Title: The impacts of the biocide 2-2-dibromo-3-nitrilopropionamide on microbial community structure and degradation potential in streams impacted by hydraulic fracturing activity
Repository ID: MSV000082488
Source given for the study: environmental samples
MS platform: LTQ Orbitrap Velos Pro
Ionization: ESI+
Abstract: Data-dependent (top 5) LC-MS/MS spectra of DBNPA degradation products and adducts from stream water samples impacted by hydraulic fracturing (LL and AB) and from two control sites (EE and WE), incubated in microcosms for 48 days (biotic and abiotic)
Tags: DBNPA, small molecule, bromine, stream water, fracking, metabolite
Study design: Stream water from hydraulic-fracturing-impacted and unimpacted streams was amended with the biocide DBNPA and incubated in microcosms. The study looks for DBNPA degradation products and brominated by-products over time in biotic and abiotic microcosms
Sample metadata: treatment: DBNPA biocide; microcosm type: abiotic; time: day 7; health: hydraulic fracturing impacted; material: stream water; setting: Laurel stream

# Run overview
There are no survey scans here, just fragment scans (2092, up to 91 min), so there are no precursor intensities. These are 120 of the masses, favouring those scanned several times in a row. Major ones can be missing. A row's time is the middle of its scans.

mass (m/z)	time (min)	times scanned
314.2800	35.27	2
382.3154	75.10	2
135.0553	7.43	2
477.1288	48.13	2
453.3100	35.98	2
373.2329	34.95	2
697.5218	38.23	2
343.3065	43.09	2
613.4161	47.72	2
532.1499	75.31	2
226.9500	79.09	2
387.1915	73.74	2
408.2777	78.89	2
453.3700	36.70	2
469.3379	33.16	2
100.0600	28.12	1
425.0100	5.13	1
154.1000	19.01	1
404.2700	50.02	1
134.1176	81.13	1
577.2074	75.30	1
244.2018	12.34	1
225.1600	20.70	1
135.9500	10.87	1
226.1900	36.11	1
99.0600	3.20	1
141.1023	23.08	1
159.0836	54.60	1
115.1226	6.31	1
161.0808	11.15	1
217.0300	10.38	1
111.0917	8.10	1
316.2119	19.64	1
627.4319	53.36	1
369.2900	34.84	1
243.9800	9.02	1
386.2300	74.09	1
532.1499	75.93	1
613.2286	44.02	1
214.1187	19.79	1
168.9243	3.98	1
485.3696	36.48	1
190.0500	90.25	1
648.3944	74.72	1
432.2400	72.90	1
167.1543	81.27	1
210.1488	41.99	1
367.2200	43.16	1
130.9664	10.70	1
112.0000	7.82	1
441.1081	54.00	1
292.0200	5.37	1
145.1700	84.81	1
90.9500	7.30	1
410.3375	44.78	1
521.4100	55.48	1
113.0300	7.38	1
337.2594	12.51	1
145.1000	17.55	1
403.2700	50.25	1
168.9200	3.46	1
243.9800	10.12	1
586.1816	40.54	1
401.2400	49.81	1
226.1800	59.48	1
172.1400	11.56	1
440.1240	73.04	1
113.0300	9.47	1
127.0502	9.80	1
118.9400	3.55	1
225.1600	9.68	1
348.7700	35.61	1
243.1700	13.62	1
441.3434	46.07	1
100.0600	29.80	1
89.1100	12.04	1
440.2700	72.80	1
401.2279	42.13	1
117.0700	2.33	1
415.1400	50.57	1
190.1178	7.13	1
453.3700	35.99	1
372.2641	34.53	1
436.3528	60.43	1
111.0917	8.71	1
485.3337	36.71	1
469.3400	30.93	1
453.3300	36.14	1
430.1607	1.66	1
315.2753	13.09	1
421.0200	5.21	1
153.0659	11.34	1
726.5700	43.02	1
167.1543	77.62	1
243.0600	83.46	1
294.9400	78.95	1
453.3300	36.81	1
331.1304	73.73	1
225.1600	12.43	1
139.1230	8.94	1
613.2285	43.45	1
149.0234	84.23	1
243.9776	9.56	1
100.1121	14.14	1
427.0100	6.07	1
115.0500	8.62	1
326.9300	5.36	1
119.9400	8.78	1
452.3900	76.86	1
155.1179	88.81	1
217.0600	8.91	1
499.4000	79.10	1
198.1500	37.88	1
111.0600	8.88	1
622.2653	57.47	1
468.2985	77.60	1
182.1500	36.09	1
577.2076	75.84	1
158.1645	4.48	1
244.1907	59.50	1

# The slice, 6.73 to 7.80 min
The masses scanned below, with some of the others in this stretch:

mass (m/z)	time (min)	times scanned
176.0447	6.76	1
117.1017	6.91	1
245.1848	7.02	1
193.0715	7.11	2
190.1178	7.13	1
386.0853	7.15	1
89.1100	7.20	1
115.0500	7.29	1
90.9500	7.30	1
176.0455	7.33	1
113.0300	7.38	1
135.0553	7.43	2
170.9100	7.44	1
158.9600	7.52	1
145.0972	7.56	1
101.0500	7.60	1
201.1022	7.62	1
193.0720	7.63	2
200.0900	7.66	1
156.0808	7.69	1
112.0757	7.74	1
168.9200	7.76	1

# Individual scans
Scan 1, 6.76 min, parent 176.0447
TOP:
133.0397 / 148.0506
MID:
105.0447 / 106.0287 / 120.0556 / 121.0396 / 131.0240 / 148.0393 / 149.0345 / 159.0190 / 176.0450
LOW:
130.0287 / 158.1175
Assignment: C8H6N3O2+; most likely C8H5N3O2 as [M+H]+. No structure assigned.
Structure candidates for C8H5N3O2 [M+H]+, most likely first:
Nocarsin A, O=c1[nH]c(=O)n2ccc3ccn1c32 (0.11)
none of these (0.89)

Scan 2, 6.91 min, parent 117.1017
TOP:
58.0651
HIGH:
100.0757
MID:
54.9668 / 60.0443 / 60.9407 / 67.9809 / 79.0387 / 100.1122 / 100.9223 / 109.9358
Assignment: C5H13N2O+; most likely C5H12N2O as [M+H]+. No structure assigned.
Structure candidates for C5H12N2O [M+H]+, most likely first:
N-monoacetylalkane-alpha,omega-diamine, CC(=O)NCCCN (0.16)
N-(1-aminopropyl)acetamide, CCC(N)NC(C)=O (0.09)
none of these (0.75)

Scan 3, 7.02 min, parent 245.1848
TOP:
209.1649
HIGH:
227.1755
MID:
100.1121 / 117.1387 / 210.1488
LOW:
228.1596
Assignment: C12H25N2O3+; most likely C12H24N2O3 as [M+H]+. No structure assigned.
Structure candidates for C12H24N2O3 [M+H]+, most likely first:
6-(6-aminohexylamino)-6-oxohexanoic acid, NCCCCCCNC(=O)CCCCC(=O)O (in silico) (0.14)
none of these (0.86)

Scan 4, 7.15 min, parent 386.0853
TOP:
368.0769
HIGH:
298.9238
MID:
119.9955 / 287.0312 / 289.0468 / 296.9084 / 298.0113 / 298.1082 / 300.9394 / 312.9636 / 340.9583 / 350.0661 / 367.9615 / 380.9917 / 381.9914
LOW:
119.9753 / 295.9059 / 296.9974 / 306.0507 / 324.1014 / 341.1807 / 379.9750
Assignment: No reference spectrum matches. Formula: undetermined. Neutral losses: H2O to 368.0769, 2 H2O to 350.0661.

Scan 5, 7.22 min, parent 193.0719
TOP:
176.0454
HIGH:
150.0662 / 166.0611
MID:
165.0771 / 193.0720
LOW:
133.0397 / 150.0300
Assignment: C8H9N4O2+; most likely C8H8N4O2 as [M+H]+. No structure assigned.

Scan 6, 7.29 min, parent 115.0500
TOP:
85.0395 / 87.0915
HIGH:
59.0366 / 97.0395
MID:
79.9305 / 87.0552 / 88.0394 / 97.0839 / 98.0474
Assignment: C4H7N2O2+; most likely C4H6N2O2 as [M+H]+. No structure assigned.
Structure candidates for C4H6N2O2 [M+H]+, most likely first:
2,5-Diketopiperazine, OC1=NCC(O)=NC1 (0.39)
6,7-dioxa-2,3-diazabicyclo[3.2.1]oct-3-ene, C1=NNC2CC1OO2 (0.05)
none of these (0.56)

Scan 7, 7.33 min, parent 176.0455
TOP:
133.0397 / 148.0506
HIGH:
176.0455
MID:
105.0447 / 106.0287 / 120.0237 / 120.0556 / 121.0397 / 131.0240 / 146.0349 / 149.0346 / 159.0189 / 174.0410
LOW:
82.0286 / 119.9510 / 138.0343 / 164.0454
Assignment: C8H6N3O2+; most likely C8H5N3O2 as [M+H]+. No structure assigned.
Structure candidates for C8H5N3O2 [M+H]+, most likely first:
Nocarsin A, O=c1[nH]c(=O)n2ccc3ccn1c32 (0.11)
none of these (0.89)

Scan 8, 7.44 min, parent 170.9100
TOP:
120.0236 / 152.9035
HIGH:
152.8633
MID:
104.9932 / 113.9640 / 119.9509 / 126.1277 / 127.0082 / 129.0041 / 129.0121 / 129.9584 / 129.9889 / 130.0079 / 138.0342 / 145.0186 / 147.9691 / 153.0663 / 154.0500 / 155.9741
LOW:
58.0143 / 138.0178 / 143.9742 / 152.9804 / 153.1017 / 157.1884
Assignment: Reads as inorganic or metal-containing ion.

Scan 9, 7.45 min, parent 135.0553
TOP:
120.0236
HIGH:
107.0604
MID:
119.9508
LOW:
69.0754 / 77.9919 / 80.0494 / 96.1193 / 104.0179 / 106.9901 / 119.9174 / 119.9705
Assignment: Composition C7H7N2O+; not identified further. Some main peaks are unassigned, so the spectrum may be mixed.

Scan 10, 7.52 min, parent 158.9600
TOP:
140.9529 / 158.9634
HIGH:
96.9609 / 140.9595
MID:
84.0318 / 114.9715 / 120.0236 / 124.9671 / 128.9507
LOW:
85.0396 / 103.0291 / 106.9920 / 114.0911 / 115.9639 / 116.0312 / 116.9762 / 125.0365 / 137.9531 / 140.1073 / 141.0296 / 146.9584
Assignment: Reads as inorganic or metal-containing ion.

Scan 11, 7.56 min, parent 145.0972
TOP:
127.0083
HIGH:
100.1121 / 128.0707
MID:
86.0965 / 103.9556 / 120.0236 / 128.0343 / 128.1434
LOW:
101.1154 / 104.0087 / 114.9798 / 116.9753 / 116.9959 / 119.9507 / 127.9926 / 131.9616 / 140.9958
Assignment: C6H13N2O2+; most likely C6H12N2O2 as [M+H]+. No structure assigned. Some main peaks are unassigned, so the spectrum may be mixed.

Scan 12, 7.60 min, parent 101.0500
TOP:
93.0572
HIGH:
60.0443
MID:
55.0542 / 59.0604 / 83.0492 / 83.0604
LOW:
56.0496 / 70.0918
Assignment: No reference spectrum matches. Formula: undetermined.

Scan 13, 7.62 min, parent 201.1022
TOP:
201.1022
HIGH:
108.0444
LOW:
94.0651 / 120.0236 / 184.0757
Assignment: [M+H]+ of C12H12N2O; a weak lead is 4,4`-Oxydianiline, Nc1ccc(Oc2ccc(N)cc2)cc1 or something close to it. Likely class: Benzene and substituted derivatives.
Structure candidates for C12H12N2O [M+H]+, most likely first:
4,4`-Oxydianiline, Nc1ccc(Oc2ccc(N)cc2)cc1 (0.30)
none of these (0.70)

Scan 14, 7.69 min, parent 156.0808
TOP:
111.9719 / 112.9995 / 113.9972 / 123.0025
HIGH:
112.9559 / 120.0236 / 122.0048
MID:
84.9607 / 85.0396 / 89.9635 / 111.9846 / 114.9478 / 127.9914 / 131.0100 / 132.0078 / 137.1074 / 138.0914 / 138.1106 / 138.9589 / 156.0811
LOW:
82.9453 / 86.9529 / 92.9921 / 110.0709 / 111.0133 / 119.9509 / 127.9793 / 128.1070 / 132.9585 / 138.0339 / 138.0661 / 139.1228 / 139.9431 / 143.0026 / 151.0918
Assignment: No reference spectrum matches. Formula: undetermined.

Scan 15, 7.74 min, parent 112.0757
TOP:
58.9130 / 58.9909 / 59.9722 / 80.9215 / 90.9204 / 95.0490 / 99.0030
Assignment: Ion formula probably C6H10NO+. Some main peaks are unassigned, so the spectrum may be mixed.

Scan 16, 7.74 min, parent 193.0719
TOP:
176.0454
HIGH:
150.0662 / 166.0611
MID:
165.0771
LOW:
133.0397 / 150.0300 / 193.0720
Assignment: C8H9N4O2+; most likely C8H8N4O2 as [M+H]+. No structure assigned.

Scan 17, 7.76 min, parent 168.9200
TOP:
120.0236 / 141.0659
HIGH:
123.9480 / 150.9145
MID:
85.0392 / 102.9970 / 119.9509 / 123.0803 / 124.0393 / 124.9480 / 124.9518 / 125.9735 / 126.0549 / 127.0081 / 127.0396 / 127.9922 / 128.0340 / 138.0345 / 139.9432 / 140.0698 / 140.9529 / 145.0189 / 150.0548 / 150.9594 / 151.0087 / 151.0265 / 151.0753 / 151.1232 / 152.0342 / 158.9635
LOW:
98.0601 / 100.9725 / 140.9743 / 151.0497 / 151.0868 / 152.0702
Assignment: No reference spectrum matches. Formula: undetermined.

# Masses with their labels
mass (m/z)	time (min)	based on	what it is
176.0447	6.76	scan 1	probably C8H5N3O2 [M+H]+
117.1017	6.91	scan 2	probably C5H12N2O [M+H]+
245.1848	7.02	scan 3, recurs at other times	probably C12H24N2O3 [M+H]+ (perhaps background, or a peak's tail)
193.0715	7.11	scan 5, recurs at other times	probably C8H8N4O2 [M+H]+ (perhaps background, or a peak's tail)
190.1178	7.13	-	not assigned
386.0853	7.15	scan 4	not assigned
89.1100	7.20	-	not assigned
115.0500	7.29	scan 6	probably C4H6N2O2 [M+H]+
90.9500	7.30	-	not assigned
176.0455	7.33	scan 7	probably C8H5N3O2 [M+H]+
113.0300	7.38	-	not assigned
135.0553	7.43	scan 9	probably C7H7N2O+ (the spectrum may be mixed)
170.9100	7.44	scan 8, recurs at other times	probably an inorganic or metal-containing ion (perhaps background, or a peak's tail)
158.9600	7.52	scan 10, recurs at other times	probably an inorganic or metal-containing ion (perhaps background, or a peak's tail)
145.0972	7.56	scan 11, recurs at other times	probably C6H12N2O2 [M+H]+ (the spectrum may be mixed) (perhaps background, or a peak's tail)
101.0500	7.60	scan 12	not assigned
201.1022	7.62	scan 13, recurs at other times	tentatively 4,4`-Oxydianiline or an isomer, C12H12N2O [M+H]+, usually a lab contaminant (perhaps background, or a peak's tail)
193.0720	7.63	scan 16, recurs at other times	probably C8H8N4O2 [M+H]+ (perhaps background, or a peak's tail)
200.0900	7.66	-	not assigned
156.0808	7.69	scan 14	not assigned
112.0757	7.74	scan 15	tentatively C6H10NO+ (the spectrum may be mixed)
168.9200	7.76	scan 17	not assigned